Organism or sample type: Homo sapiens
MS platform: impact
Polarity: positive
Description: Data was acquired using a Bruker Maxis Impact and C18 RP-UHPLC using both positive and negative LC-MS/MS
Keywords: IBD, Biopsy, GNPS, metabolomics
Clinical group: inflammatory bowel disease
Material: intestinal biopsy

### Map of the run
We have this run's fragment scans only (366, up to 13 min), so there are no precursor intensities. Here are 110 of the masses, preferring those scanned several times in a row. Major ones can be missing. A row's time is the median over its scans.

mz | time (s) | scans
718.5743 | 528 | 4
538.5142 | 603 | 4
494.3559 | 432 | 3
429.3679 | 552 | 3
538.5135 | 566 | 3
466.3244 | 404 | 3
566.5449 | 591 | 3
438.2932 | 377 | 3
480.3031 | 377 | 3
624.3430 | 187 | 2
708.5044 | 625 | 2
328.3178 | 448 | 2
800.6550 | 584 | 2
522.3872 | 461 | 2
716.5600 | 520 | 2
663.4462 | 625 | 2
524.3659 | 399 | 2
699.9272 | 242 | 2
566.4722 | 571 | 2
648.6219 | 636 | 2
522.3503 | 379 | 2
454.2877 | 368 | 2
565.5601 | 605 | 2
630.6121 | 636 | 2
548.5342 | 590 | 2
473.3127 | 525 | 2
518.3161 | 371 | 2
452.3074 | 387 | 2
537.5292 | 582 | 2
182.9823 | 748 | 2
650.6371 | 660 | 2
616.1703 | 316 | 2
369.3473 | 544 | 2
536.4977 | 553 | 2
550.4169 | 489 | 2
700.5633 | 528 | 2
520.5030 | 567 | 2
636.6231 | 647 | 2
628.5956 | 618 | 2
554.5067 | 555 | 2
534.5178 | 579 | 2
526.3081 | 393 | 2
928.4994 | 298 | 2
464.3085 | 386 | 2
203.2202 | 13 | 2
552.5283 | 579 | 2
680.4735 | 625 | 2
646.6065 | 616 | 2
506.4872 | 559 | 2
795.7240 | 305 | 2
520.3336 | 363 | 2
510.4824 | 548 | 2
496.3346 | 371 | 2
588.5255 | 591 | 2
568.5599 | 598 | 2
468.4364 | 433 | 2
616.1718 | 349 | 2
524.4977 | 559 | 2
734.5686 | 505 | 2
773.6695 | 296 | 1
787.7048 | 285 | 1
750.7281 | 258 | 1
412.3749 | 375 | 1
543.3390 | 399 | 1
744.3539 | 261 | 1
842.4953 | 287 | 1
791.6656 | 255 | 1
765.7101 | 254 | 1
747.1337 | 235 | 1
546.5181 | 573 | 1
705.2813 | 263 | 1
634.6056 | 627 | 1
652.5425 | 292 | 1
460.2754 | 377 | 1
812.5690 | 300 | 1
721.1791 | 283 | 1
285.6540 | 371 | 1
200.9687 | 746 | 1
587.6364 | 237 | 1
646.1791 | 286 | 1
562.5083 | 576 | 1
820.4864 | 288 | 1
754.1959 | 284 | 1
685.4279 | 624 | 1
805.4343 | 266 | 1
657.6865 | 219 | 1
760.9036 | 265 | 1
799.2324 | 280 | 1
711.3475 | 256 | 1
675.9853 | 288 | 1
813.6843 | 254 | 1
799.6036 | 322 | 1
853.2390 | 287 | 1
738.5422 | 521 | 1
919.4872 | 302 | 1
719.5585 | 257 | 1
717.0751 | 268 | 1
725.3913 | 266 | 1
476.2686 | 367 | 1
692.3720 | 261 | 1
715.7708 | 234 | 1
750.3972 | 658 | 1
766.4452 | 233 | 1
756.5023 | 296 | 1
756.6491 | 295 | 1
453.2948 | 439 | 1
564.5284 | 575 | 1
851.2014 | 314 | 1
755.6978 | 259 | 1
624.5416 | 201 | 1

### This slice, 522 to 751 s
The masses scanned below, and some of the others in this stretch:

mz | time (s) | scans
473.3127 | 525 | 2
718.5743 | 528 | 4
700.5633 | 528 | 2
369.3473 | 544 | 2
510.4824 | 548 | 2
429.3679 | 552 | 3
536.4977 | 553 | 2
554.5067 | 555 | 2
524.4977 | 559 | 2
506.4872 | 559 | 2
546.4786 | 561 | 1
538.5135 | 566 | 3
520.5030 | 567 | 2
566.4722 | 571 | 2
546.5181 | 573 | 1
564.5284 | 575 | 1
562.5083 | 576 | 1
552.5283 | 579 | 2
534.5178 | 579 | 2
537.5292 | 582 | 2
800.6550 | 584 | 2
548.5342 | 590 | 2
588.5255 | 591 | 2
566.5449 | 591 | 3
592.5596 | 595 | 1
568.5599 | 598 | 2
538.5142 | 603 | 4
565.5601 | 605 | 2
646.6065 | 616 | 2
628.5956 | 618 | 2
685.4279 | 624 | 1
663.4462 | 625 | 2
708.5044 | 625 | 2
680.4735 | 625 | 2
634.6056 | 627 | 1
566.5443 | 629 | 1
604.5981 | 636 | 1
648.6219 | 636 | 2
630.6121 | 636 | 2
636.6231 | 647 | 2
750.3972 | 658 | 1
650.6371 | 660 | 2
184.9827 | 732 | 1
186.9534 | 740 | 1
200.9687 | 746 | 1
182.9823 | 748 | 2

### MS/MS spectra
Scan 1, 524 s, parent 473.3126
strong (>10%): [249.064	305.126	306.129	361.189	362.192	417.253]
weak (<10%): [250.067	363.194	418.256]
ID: Ion C29H46O3P+, likely [M+H]+ of C29H45O3P; structure open. Confidence 0.94. Likely class: Benzene and substituted derivatives.
Peak formulas, by exact mass: 249.064: C13H14O3P+; 305.126: C17H22O3P+ loss of C12H24; 361.189: C21H30O3P+ loss of C8H16; 417.253: C25H38O3P+ loss of C4H8
Candidates for C29H45O3P [M+H]+, with the chance of each: CC(C)(C)c1ccc(OP(C)(=O)Oc2ccc(C(C)(C)C)cc2C(C)(C)C)c(C(C)(C)C)c1: 25%; bis(2,4-ditert-butylphenyl) methyl phosphite, COP(Oc1ccc(C(C)(C)C)cc1C(C)(C)C)Oc1ccc(C(C)(C)C)cc1C(C)(C)C: 14%; Cc1cc(C(C)(C)C)c(OP(O)Oc2ccc(C(C)(C)C)cc2C(C)(C)C)c(C(C)(C)C)c1: 11%; not listed: 50%

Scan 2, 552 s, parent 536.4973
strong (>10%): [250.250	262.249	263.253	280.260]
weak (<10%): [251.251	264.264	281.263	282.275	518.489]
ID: Ion C34H66NO3+, likely [M+H]+ of C34H65NO3; structure open. Confidence 0.99. Likely class: Sphingolipids.
Peak formulas, by exact mass: 250.250: C17H32N+; 262.249: C18H32N+; 280.260: C18H34NO+

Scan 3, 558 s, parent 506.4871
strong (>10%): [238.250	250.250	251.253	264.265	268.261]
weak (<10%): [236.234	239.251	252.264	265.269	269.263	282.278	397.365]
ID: Ion C33H64NO2+, likely [M+H-H2O]+ of C33H65NO3; structure open. Confidence 0.99. Likely class: Sphingolipids.
Peak formulas, by exact mass: 238.250: C16H32N+; 250.250: C17H32N+; 264.265: C18H34N+; 268.261: C17H34NO+

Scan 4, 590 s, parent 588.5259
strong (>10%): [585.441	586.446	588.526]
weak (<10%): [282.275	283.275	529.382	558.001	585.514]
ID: The ion is C36H71NNaO3+. Another ion of the same compound would help confirm this.

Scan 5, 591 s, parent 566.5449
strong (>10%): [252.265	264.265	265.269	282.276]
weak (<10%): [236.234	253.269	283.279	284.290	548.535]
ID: A weak lead: Cer 36:1;O2, C36H71NO3, [M+H]+. Confidence 0.67.
Peak formulas, by exact mass: 236.234: C16H30N+; 252.265: C17H34N+; 264.265: C18H34N+; 282.276: C18H36NO+

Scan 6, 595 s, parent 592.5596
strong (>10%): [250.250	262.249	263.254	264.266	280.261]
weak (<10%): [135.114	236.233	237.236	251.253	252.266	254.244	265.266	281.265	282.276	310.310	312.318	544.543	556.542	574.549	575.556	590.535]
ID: A weak lead: Cer 38:2;O2, C38H73NO3, [M+H]+. Confidence 0.68.
Peak formulas, by exact mass: 250.250: C17H32N+; 252.266: C17H34N+; 262.249: C18H32N+; 264.266: C18H34N+; 280.261: C18H34NO+; 282.276: C18H36NO+; 574.549: C38H72NO2+ loss of H2O

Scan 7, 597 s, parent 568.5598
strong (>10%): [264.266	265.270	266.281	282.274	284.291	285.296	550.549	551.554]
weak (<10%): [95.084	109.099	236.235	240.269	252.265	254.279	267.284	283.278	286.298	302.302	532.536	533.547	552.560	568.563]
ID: Likely the lipid Cer 36:0;O2 (C36H73NO3, [M+H]+). Confidence 0.76.
Peak formulas, by exact mass: 109.099: C8H13+; 264.266: C18H34N+; 266.281: C18H36N+; 284.291: C18H38NO+; 302.302: C18H40NO2+; 550.549: C36H72NO2+ loss of H2O; 568.563: C36H74NO3+ (precursor)

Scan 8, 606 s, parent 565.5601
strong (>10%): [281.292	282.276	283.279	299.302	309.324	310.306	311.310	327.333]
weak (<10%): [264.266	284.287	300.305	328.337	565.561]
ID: [M+H]+ of C36H72N2O2; probably N-[2-(hexadecanoylamino)ethyl]octadecanamide, CCCCCCCCCCCCCCCCCC(=O)NCCNC(=O)CCCCCCCCCCCCCCC or a near isomer. Confidence 0.73. Likely class: Fatty Acyls.
Peak formulas, by exact mass: 281.292: C18H37N2+; 282.276: C18H36NO+; 299.302: C18H39N2O+; 309.324: C20H41N2+; 310.306: C20H40NO+; 327.333: C20H43N2O+; 565.561: C36H73N2O2+ (precursor)

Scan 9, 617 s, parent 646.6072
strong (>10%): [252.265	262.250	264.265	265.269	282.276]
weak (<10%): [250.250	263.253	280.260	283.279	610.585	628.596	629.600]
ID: A weak lead: Cer 42:3;O2, C42H79NO3, [M+H]+. Confidence 0.51.
Peak formulas, by exact mass: 262.250: C18H32N+; 264.265: C18H34N+; 282.276: C18H36NO+; 628.596: C42H78NO2+ loss of H2O

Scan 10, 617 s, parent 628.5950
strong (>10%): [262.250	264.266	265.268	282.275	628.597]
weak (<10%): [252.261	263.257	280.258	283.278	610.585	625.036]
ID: Comes out with scan 9, and together they fit one molecule, C42H79NO3, as [M+H]+ there and [M+H-H2O]+ here. That would make the ion C42H78NO2+.
Peak formulas, by exact mass: 262.250: C18H32N+; 264.266: C18H34N+; 282.275: C18H36NO+; 610.585: C42H76NO+ loss of H2O; 628.597: C42H78NO2+ (precursor)

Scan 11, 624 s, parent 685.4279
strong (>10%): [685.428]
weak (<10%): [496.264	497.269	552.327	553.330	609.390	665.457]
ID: Ion formula probably C42H63NaO4P+. Another ion of the same compound would help confirm this.

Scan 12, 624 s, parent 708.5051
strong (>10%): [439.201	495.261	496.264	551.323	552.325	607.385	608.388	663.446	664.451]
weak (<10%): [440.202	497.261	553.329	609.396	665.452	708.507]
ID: Candidate ion formulas, none certain: C40H70NO9+, score 0.17. Neutral losses: C2H7N to 663.446.

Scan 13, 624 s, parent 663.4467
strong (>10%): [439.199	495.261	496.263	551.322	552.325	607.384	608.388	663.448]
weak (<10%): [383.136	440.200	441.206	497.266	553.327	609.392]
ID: [M+H]+ of C42H63O4P, probably Tris(2,4-di-tert-butylphenyl)phosphate, CC(C)(C)c1ccc(OP(=O)(Oc2ccc(C(C)(C)C)cc2C(C)(C)C)Oc2ccc(C(C)(C)C)cc2C(C)(C)C)c(C(C)(C)C)c1. Confidence 0.84. Likely class: Organic phosphoric acids and derivatives.
Peak formulas, by exact mass: 383.136: C22H24O4P+; 439.199: C26H32O4P+; 495.261: C30H40O4P+ loss of C12H24; 551.322: C34H48O4P+ loss of C8H16; 607.384: C38H56O4P+ loss of C4H8; 663.448: C42H64O4P+ (precursor)
Candidates for C42H63O4P [M+H]+, with the chance of each: Tris(2,4-di-tert-butylphenyl)phosphate, CC(C)(C)c1ccc(OP(=O)(Oc2ccc(C(C)(C)C)cc2C(C)(C)C)Oc2ccc(C(C)(C)C)cc2C(C)(C)C)c(C(C)(C)C)c1: 84%; not listed: 16%

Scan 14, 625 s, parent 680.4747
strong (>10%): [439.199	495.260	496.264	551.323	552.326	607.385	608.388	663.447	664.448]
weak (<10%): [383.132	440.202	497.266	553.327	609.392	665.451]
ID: Appears at about the same time as scan 13, and the two masses fit one molecule, C42H63O4P, as [M+H]+ there and [M+NH4]+ here. So this ion is probably C42H67NO4P+.
Peak formulas, by exact mass: 439.199: C26H32O4P+; 495.260: C30H40O4P+ loss of C12H27N; 551.323: C34H48O4P+ loss of C8H19N; 607.385: C38H56O4P+ loss of C4H11N; 663.447: C42H64O4P+ loss of NH3

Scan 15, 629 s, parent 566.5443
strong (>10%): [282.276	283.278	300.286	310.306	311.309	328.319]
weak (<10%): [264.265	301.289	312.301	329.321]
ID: Ion C36H72NO3+, likely [M+H]+ of C36H71NO3; structure open. Confidence 0.99. Likely class: Fatty Acyls.
Peak formulas, by exact mass: 282.276: C18H36NO+; 300.286: C18H38NO2+; 310.306: C20H40NO+; 328.319: C20H42NO2+
Candidates for C36H71NO3 [M+H]+, with the chance of each: CCCCCCCCCCCCCCCCCC(=O)NCCOC(=O)CCCCCCCCCCCCCCC (in silico): 8%; CCCCCCCCCCCCCCCCCC(=O)OCCNC(=O)CCCCCCCCCCCCCCC (in silico): 6%; N-hexadecanoyl-N-(2-hydroxyethyl)octadecanamide, CCCCCCCCCCCCCCCCCC(=O)N(CCO)C(=O)CCCCCCCCCCCCCCC: 5%; not listed: 81%

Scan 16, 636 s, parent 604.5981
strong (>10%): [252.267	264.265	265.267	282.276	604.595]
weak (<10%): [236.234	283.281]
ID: Cer 18:1;O2/22:0, C40H79NO3, [M+H-H2O]+; ceramide by its class-specific fragments.
Peak formulas, by exact mass: 236.234: C16H30N+; 252.267: C17H34N+; 282.276: C18H36NO+; 604.595: C40H78NO2+ (precursor)

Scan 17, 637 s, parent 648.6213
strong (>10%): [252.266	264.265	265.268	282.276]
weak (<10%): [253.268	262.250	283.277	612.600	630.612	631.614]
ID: A weak lead: Cer 42:2;O2, C42H81NO3, [M+H]+. Confidence 0.61.
Peak formulas, by exact mass: 252.266: C17H34N+; 264.265: C18H34N+; 282.276: C18H36NO+; 630.612: C42H80NO2+ loss of H2O

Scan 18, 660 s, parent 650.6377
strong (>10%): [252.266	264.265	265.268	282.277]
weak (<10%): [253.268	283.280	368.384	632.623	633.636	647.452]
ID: Likely the lipid Cer 42:1;O2 (C42H83NO3, [M+H]+). Confidence 0.72.
Peak formulas, by exact mass: 252.266: C17H34N+; 264.265: C18H34N+; 282.277: C18H36NO+

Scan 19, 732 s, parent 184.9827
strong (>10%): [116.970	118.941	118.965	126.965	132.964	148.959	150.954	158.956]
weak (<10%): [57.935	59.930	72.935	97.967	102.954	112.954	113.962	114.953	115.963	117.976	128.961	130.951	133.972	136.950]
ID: Reads as inorganic or metal-containing ion. Confidence 0.80.

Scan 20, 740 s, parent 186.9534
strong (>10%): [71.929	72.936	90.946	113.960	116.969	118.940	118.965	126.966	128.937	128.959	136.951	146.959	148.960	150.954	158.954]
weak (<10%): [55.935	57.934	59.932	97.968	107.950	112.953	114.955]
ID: Reads as inorganic or metal-containing ion. Confidence 0.80.

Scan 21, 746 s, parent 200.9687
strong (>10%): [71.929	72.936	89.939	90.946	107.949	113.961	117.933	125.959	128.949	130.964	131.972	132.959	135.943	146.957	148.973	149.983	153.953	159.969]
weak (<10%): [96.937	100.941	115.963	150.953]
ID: Reads as inorganic or metal-containing ion. Confidence 0.80.

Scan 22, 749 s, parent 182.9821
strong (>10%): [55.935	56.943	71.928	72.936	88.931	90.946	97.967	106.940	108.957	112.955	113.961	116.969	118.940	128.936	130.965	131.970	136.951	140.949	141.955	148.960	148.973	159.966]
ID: Reads as inorganic or metal-containing ion. Confidence 0.80.

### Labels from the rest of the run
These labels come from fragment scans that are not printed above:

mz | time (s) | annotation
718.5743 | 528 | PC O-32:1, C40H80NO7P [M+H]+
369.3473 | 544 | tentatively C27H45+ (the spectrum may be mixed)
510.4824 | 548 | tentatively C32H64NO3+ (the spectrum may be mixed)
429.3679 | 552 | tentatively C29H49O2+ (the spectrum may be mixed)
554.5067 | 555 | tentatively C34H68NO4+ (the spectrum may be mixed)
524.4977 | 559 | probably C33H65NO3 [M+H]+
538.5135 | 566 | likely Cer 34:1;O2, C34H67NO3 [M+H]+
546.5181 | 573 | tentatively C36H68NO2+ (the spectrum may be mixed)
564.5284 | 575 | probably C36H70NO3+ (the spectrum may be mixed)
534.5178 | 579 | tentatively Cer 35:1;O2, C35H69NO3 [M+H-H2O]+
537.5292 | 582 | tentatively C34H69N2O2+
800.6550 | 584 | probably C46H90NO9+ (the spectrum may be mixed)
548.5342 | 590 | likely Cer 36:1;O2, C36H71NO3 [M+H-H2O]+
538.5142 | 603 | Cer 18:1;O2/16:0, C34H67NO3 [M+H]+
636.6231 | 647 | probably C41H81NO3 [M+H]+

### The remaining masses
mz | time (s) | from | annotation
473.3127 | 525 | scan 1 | probably C29H45O3P [M+H]+
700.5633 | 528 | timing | probably [M+H-H2O]+ of the molecule that gives 718.5743 (PC O-32:1)
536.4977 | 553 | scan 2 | probably C34H65NO3 [M+H]+
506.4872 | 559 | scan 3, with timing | probably [M+H-H2O]+ of the molecule that gives 524.4977 (C33H65NO3)
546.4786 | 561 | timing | probably [M+Na]+ of the molecule that gives 524.4977 (C33H65NO3)
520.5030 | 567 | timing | probably [M+H-H2O]+ of the molecule that gives 538.5135 (likely Cer 34:1;O2)
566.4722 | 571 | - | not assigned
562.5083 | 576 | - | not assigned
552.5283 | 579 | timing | probably [M+H]+ of the molecule that gives 534.5178 (tentatively Cer 35:1;O2)
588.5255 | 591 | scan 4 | probably C36H71NNaO3+
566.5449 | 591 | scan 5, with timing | probably [M+H]+ of the molecule that gives 548.5342 (likely Cer 36:1;O2)
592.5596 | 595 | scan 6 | tentatively Cer 38:2;O2, C38H73NO3 [M+H]+
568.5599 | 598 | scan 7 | likely Cer 36:0;O2, C36H73NO3 [M+H]+
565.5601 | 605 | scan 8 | likely N-[2-(hexadecanoylamino)ethyl]octadecanamide or an isomer, C36H72N2O2 [M+H]+, usually a lab contaminant
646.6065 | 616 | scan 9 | tentatively Cer 42:3;O2, C42H79NO3 [M+H]+
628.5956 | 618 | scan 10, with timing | probably [M+H-H2O]+ of the molecule that gives 646.6065 (tentatively Cer 42:3;O2)
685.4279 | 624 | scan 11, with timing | probably [M+Na]+ of the molecule that gives 663.4462 (likely Tris(2,4-di-tert-butylphenyl)phosphate), usually a lab contaminant
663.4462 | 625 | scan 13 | likely Tris(2,4-di-tert-butylphenyl)phosphate, C42H63O4P [M+H]+, usually a lab contaminant
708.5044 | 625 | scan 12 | not assigned
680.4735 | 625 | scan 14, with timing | probably [M+NH4]+ of the molecule that gives 663.4462 (likely Tris(2,4-di-tert-butylphenyl)phosphate), usually a lab contaminant
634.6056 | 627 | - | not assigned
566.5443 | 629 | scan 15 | probably C36H71NO3 [M+H]+
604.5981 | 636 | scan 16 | Cer 18:1;O2/22:0, C40H79NO3 [M+H-H2O]+
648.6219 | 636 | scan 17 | tentatively Cer 42:2;O2, C42H81NO3 [M+H]+
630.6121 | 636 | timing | probably [M+H-H2O]+ of the molecule that gives 648.6219 (tentatively Cer 42:2;O2)
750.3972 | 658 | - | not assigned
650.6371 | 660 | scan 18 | likely Cer 42:1;O2, C42H83NO3 [M+H]+
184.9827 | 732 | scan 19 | probably an inorganic or metal-containing ion
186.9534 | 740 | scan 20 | probably an inorganic or metal-containing ion
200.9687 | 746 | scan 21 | probably an inorganic or metal-containing ion
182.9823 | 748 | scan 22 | probably an inorganic or metal-containing ion

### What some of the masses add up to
- At 528 s, 2 masses probably come from one molecule, PC O-32:1 (C40H80NO7P): 718.5743 [M+H]+ and 700.5633 [M+H-H2O]+.
- At 559 s, 3 masses probably come from one molecule, C33H65NO3: 524.4977 [M+H]+, 546.4786 [M+Na]+ and 506.4872 [M+H-H2O]+.
- At 566 s, 2 masses probably come from one molecule, likely Cer 34:1;O2 (C34H67NO3): 538.5135 [M+H]+ and 520.5030 [M+H-H2O]+.
- At 579 s, 2 masses probably come from one molecule, tentatively Cer 35:1;O2 (C35H69NO3): 534.5178 [M+H-H2O]+ and 552.5283 [M+H]+.
- At 590 s, 2 masses probably come from one molecule, likely Cer 36:1;O2 (C36H71NO3): 548.5342 [M+H-H2O]+ and 566.5449 [M+H]+.
- At 616 s, 2 masses probably come from one molecule, tentatively Cer 42:3;O2 (C42H79NO3): 646.6065 [M+H]+ and 628.5956 [M+H-H2O]+.
- At 625 s, 3 masses probably come from one molecule, likely Tris(2,4-di-tert-butylphenyl)phosphate (C42H63O4P), usually a lab contaminant: 663.4462 [M+H]+, 685.4279 [M+Na]+ and 680.4735 [M+NH4]+.
- At 636 s, 2 masses probably come from one molecule, tentatively Cer 42:2;O2 (C42H81NO3): 648.6219 [M+H]+ and 630.6121 [M+H-H2O]+.